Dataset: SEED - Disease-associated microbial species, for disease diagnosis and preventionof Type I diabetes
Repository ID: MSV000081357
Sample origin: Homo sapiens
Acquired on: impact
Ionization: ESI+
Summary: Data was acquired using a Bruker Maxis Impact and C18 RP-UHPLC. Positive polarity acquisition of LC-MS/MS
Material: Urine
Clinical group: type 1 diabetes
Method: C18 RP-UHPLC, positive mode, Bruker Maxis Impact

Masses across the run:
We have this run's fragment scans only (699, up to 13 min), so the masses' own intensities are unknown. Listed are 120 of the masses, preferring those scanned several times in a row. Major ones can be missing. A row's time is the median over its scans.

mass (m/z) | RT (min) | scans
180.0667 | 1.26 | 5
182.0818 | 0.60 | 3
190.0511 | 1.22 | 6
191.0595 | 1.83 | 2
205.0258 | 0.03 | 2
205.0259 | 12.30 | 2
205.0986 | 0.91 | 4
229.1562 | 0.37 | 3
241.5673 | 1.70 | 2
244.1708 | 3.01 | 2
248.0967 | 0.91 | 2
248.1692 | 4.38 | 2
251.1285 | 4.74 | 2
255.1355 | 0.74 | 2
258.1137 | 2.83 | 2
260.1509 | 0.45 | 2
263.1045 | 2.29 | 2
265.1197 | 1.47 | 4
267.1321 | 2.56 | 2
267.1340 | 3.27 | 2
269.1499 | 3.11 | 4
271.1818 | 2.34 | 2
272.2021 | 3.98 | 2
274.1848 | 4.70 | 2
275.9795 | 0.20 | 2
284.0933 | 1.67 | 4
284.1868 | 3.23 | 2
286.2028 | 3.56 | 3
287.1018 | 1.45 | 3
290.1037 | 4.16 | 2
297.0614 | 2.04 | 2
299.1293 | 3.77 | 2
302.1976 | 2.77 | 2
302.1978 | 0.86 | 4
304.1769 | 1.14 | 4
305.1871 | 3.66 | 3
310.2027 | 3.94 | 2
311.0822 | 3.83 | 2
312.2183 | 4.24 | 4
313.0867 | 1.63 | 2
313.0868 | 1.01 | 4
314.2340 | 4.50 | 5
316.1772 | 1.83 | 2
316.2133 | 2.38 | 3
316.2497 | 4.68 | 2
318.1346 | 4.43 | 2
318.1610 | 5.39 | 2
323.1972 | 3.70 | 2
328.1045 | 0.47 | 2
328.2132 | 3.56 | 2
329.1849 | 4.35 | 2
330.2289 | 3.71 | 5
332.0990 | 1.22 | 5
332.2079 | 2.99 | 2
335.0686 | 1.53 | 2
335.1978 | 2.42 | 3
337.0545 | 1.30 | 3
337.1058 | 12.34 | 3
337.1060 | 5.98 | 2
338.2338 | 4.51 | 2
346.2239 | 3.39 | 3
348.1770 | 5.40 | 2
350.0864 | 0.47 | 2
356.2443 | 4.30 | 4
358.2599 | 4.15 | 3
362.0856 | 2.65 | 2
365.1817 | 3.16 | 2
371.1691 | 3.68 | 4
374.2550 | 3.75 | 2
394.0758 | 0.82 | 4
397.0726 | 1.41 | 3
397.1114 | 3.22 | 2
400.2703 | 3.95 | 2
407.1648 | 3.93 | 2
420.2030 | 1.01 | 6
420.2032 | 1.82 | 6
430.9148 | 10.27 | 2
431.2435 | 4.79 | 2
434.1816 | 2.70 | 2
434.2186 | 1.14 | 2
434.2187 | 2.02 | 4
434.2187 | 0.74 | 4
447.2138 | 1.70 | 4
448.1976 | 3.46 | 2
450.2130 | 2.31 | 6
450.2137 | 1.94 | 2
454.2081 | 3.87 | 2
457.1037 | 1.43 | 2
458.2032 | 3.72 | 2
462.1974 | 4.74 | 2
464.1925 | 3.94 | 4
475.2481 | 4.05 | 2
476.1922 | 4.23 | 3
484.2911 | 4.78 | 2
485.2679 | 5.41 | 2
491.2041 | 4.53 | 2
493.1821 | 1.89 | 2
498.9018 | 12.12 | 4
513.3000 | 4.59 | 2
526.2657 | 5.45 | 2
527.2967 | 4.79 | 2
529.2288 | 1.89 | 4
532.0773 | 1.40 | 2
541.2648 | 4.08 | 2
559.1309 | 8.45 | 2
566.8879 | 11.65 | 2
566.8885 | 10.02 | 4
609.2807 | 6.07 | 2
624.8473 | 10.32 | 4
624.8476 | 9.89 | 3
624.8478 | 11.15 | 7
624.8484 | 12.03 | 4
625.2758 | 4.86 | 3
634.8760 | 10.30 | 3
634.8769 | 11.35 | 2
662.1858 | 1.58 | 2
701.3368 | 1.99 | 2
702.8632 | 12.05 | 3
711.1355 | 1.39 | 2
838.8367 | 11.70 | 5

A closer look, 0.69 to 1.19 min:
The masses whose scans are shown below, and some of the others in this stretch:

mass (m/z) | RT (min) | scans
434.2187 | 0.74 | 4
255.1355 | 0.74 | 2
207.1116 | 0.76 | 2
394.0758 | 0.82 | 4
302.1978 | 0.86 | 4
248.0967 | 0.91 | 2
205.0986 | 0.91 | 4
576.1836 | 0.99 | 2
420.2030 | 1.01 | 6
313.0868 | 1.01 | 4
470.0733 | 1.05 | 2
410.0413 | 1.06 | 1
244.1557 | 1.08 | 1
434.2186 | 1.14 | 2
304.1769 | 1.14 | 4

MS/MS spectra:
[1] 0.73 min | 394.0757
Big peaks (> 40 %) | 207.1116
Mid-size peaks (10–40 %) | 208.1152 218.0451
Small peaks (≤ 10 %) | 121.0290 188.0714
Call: Tentative formulas, best first: C13H20N3O7S2+ 0.09. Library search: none.

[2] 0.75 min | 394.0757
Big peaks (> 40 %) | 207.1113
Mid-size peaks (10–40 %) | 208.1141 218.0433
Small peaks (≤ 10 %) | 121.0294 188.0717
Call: Precursor loses C6H8O6 to 218.0433. Tentative formulas, best first: C15H17NNaO10+ 0.26; C13H20N3O7S2+ 0.08. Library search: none.

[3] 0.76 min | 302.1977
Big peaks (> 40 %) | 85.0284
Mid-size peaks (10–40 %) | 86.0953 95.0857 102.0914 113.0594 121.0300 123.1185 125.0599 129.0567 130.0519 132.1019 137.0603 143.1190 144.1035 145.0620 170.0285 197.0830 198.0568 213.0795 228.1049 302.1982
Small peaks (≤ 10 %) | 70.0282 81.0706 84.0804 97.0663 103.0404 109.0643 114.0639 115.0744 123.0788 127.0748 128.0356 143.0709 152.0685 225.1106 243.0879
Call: Level 3: CAR 8:1;O | C15H27NO5 | [M+H]+. Only the carbons, unsaturation and extra oxygens of the chain are known.
Peaks:
  70.0282 C3H4NO+
  81.0706 C6H9+
  84.0804 C5H10N+
  85.0284 C4H5O2+
  95.0857 C7H11+
  102.0914 C5H12NO+
  103.0404 C4H7O3+ loss of C11H21NO2
  109.0643 C7H9O+ loss of C8H19NO4
  113.0594 C6H9O2+ loss of C9H19NO3
  121.0300 C7H5O2+
  125.0599 C7H9O2+ loss of C8H19NO3
  128.0356 C5H6NO3+ loss of C10H22O2
  132.1019 C6H14NO2+ loss of C9H14O3
  137.0603 C8H9O2+
  143.0709 C7H11O3+ loss of C8H17NO2
  144.1035 C7H14NO2+ loss of C8H14O3
  302.1982 C15H28NO5+ precursor

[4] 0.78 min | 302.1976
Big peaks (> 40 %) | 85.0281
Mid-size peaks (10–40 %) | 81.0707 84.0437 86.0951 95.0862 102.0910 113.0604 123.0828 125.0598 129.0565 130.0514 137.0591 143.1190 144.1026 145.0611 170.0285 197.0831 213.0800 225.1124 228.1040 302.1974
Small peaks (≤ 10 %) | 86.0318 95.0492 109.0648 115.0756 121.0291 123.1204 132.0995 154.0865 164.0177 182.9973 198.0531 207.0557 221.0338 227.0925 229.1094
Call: Fragments are those of a acylcarnitine. Mass fits CAR 8:1;O, C15H27NO5, as [M+H]+.
Peaks:
  81.0707 C6H9+
  85.0281 C4H5O2+
  95.0492 C6H7O+
  95.0862 C7H11+
  102.0910 C5H12NO+
  109.0648 C7H9O+ loss of C8H19NO4
  113.0604 C6H9O2+ loss of C9H19NO3
  115.0756 C6H11O2+ loss of C9H17NO3
  121.0291 C7H5O2+
  125.0598 C7H9O2+ loss of C8H19NO3
  130.0514 C5H8NO3+ loss of C10H20O2
  144.1026 C7H14NO2+ loss of C8H14O3
  154.0865 C8H12NO2+ loss of C7H16O3
  225.1124 C12H17O4+
  302.1974 C15H28NO5+ precursor

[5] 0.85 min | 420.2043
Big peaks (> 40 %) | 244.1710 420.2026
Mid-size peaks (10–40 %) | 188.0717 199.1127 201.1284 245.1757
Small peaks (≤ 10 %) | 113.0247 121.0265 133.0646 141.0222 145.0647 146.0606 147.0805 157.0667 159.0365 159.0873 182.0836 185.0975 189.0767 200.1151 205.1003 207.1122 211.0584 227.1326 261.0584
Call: Ion C22H30NO7+, likely [M+H]+ of C22H29NO7; structure open.
Peaks:
  133.0646 C9H9O+
  145.0647 C10H9O+
  146.0606 C9H8NO+
  188.0717 C11H10NO2+
  199.1127 C14H15O+
  201.1284 C14H17O+
  244.1710 C16H22NO+ loss of C6H8O6
  420.2026 C22H30NO7+ precursor
Structure candidates for C22H29NO7 [M+H]+, most likely first:
  O=C(O)C1OC(Oc2ccc3c(c2)C24CCCCC2C(C3)NCC4)C(O)C(O)C1O: 43%
  not listed: 57%

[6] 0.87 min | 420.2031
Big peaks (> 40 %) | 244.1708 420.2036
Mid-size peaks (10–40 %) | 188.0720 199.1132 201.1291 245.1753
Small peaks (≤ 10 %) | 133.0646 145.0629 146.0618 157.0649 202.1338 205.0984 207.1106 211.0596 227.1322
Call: [M+H]+ of C22H29NO7; a weak lead is O=C(O)C1OC(Oc2ccc3c(c2)C24CCCCC2C(C3)NCC4)C(O)C(O)C1O or something close to it.
Peaks:
  133.0646 C9H9O+
  157.0649 C11H9O+
  188.0720 C11H10NO2+
  199.1132 C14H15O+
  201.1291 C14H17O+
  244.1708 C16H22NO+ loss of C6H8O6
  420.2036 C22H30NO7+ precursor
Structure candidates for C22H29NO7 [M+H]+, most likely first:
  O=C(O)C1OC(Oc2ccc3c(c2)C24CCCCC2C(C3)NCC4)C(O)C(O)C1O: 37%
  O=C(O)C1OC(Oc2ccc3c(c2)C24CCNC(CC2)CC4CC3)C(O)C(O)C1O: 4%
  not listed: 59%

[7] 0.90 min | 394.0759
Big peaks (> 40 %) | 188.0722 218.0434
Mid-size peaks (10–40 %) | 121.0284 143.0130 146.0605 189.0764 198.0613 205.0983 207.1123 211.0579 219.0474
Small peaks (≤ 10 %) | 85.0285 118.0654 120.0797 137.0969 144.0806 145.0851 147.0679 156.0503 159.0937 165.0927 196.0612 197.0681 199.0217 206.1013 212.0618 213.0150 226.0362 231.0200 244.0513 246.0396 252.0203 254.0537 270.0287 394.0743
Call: Precursor loses C6H8O6 to 218.0434. By mass alone: 165.0927 C10H13O2+. No confident formula. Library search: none.

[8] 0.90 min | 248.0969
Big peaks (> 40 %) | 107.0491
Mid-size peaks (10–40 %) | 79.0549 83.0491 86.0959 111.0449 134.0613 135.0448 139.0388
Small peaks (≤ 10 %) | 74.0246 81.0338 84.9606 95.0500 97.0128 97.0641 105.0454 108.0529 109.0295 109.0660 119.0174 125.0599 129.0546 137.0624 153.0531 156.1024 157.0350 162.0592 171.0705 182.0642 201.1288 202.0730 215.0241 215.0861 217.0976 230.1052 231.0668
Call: Tentative composition C10H18NO4S+.
Peaks:
  79.0549 C6H7+ loss of C4H11NO4S
  81.0338 C5H5O+ loss of C5H13NO3S
  83.0491 C5H7O+ loss of C5H11NO3S
  95.0500 C6H7O+ loss of C4H11NO3S
  107.0491 C7H7O+
  109.0295 C6H5O2+
  109.0660 C7H9O+ loss of C3H9NO3S
  111.0449 C6H7O2+ loss of C4H11NO2S
  125.0599 C7H9O2+ loss of C3H9NO2S
  135.0448 C8H7O2+
  139.0388 C7H7O3+

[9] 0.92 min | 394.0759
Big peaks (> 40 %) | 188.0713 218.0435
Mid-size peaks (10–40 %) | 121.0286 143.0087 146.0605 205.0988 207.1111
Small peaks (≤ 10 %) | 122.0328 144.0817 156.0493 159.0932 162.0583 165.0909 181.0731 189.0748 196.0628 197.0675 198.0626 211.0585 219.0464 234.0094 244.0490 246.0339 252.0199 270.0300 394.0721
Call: Precursor loses C6H8O6 to 218.0435. Tentative formulas, best first: C13H20N3O7S2+ 0.10. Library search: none.

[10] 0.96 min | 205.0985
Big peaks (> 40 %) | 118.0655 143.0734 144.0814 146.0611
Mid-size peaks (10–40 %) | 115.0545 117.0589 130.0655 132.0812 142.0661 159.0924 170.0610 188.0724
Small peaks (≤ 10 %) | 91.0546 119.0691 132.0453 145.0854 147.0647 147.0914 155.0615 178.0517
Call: [M+H]+, C11H12N2O2, NC(Cc1c[nH]c2ccccc12)C(=O)O, Tryptophan [level 2].
Peaks:
  91.0546 C7H7+ loss of C4H6N2O2
  115.0545 C9H7+ loss of C2H6N2O2
  117.0589 C8H7N+•
  118.0655 C8H8N+ loss of C3H5NO2
  130.0655 C9H8N+ indolylmethyl (quinolinium)
  132.0812 C9H10N+ loss of C2H3NO2
  142.0661 C10H8N+ loss of CH5NO2
  143.0734 C10H9N+•
  144.0814 C10H10N+ loss of CH3NO2
  146.0611 C9H8NO+ loss of C2H5NO
  159.0924 C10H11N2+ tryptophan immonium
  170.0610 C11H8NO+ loss of H2O + NH3
  188.0724 C11H10NO2+ loss of NH3

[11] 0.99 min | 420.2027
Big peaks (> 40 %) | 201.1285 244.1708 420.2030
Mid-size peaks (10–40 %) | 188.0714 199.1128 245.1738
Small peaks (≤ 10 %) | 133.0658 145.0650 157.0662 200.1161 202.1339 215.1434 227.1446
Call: [M+H]+ of C22H29NO7; a weak lead is O=C(O)C1OC(Oc2ccc3c(c2)C24CCCCC2C(C3)NCC4)C(O)C(O)C1O or something close to it.
Peaks:
  133.0658 C9H9O+
  145.0650 C10H9O+
  188.0714 C11H10NO2+
  199.1128 C14H15O+
  201.1285 C14H17O+
  227.1446 C16H19O+ loss of C6H11NO6
  244.1708 C16H22NO+ loss of C6H8O6
  420.2030 C22H30NO7+ precursor
Structure candidates for C22H29NO7 [M+H]+, most likely first:
  O=C(O)C1OC(Oc2ccc3c(c2)C24CCCCC2C(C3)NCC4)C(O)C(O)C1O: 38%
  O=C(O)C1OC(Oc2ccc3c(c2)C24CCNC(CC2)CC4CC3)C(O)C(O)C1O: 4%
  not listed: 58%

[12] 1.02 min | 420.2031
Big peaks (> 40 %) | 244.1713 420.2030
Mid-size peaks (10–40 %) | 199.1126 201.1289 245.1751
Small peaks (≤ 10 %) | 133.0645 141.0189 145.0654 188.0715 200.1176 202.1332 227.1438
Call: [M+H]+ of C22H29NO7; a weak lead is O=C(O)C1OC(Oc2ccc3c(c2)C24CCCCC2C(C3)NCC4)C(O)C(O)C1O or something close to it.
Peaks:
  133.0645 C9H9O+
  145.0654 C10H9O+
  188.0715 C11H10NO2+
  199.1126 C14H15O+
  201.1289 C14H17O+
  227.1438 C16H19O+ loss of C6H11NO6
  244.1713 C16H22NO+ loss of C6H8O6
  420.2030 C22H30NO7+ precursor
Structure candidates for C22H29NO7 [M+H]+, most likely first:
  O=C(O)C1OC(Oc2ccc3c(c2)C24CCCCC2C(C3)NCC4)C(O)C(O)C1O: 39%
  O=C(O)C1OC(Oc2ccc3c(c2)C24CCNC(CC2)CC4CC3)C(O)C(O)C1O: 4%
  not listed: 57%

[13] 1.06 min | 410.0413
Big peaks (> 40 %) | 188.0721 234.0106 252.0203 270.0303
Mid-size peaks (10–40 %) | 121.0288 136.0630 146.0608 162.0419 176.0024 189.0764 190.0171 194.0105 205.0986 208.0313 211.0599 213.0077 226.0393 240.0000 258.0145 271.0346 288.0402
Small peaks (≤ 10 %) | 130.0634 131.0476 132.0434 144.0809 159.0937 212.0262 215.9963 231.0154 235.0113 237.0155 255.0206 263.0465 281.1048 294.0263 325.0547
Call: By mass alone: 144.0809 C10H10N+. Tentative formulas, best first: C17H17ClN3O3S2+ 0.12. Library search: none.

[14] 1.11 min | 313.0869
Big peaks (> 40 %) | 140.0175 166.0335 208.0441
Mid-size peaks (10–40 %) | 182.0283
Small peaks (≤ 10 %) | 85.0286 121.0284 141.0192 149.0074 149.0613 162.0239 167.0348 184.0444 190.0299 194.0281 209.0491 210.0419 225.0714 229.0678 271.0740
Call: Tentatively Acetaminophen mercapturate, CC(=O)Nc1ccc(O)c(SCC(NC(C)=O)C(=O)O)c1 (C13H16N2O5S, [M+H]+).
Peaks:
  121.0284 C7H5O2+ loss of C6H12N2O3S
  140.0175 C6H6NOS+ loss of C7H11NO4
  166.0335 C8H8NOS+ loss of C5H9NO4
  182.0283 C8H8NO2S+ loss of C5H9NO3
  194.0281 C9H8NO2S+ loss of C4H9NO3
  208.0441 C10H10NO2S+ loss of C3H7NO3
Structure candidates for C13H16N2O5S [M+H]+, most likely first:
  Acetaminophen mercapturate, CC(=O)Nc1ccc(O)c(SCC(NC(C)=O)C(=O)O)c1: 51%
  not listed: 49%

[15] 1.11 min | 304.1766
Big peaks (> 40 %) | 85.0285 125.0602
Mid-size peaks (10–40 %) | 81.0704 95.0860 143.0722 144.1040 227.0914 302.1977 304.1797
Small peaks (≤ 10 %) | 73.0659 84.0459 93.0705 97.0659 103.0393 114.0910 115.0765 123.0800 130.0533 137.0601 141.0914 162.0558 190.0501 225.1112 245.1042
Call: Lipid: CAR 7:1;O2 (C14H25NO6, [M+H]+).
Peaks:
  81.0704 C6H9+
  85.0285 C4H5O2+
  93.0705 C7H9+
  95.0860 C7H11+
  97.0659 C6H9O+
  103.0393 C4H7O3+
  115.0765 C6H11O2+ loss of C8H15NO4
  123.0800 C8H11O+ loss of C6H15NO5
  125.0602 C7H9O2+ loss of C7H17NO4
  141.0914 C8H13O2+ loss of C6H13NO4
  162.0558 C9H8NO2+
  227.0914 C11H15O5+
  245.1042 C11H17O6+ loss of C3H9N
  304.1797 C14H26NO6+ precursor

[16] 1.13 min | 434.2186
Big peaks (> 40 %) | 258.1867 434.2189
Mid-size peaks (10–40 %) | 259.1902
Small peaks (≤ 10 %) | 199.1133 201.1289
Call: [M+H]+ of C23H31NO7; a weak lead is dextrorphan O-glucuronide, CN1CCC23CCCCC2C1Cc1ccc(OC2OC(C(=O)O)C(O)C(O)C2O)cc13 or something close to it.
Peaks:
  199.1133 C14H15O+
  201.1289 C14H17O+
  258.1867 C17H24NO+ loss of C6H8O6
  434.2189 C23H32NO7+ precursor
Structure candidates for C23H31NO7 [M+H]+, most likely first:
  dextrorphan O-glucuronide, CN1CCC23CCCCC2C1Cc1ccc(OC2OC(C(=O)O)C(O)C(O)C2O)cc13: 40%
  C[N+]1(C2OC(C(=O)[O-])C(O)C(O)C2O)CCC23CCCCC2C1Cc1ccc(O)cc13 (in silico): 3%
  not listed: 57%

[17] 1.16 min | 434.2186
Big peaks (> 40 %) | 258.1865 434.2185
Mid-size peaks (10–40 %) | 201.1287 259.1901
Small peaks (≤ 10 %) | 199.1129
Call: [M+H]+ of C23H31NO7; a weak lead is dextrorphan O-glucuronide, CN1CCC23CCCCC2C1Cc1ccc(OC2OC(C(=O)O)C(O)C(O)C2O)cc13 or something close to it.
Peaks:
  199.1129 C14H15O+
  201.1287 C14H17O+
  258.1865 C17H24NO+ loss of C6H8O6
  434.2185 C23H32NO7+ precursor
Structure candidates for C23H31NO7 [M+H]+, most likely first:
  dextrorphan O-glucuronide, CN1CCC23CCCCC2C1Cc1ccc(OC2OC(C(=O)O)C(O)C(O)C2O)cc13: 40%
  C[N+]1(C2OC(C(=O)[O-])C(O)C(O)C2O)CCC23CCCCC2C1Cc1ccc(O)cc13 (in silico): 3%
  not listed: 57%

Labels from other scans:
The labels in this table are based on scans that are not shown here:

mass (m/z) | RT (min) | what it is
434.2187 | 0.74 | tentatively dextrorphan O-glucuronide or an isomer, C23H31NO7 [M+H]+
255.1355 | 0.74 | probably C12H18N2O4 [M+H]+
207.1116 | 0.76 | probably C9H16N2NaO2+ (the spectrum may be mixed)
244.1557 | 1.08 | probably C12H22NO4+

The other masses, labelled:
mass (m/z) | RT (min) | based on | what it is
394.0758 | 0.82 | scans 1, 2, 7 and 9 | not assigned
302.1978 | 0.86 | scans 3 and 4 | CAR 8:1;O, C15H27NO5 [M+H]+
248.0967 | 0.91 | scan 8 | tentatively C10H18NO4S+
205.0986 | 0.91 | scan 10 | putatively Tryptophan, C11H12N2O2 [M+H]+
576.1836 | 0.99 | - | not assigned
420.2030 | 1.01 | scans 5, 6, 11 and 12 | tentatively O=C(O)C1OC(Oc2ccc3c(c2)C24CCCCC2C(C3)NCC4)C(O)C(O)C1O or an isomer, C22H29NO7 [M+H]+
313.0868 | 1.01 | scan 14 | tentatively Acetaminophen mercapturate, C13H16N2O5S [M+H]+
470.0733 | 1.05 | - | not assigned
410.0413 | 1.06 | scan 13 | not assigned
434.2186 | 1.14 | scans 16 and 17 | tentatively dextrorphan O-glucuronide or an isomer, C23H31NO7 [M+H]+
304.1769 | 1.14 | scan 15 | CAR 7:1;O2, C14H25NO6 [M+H]+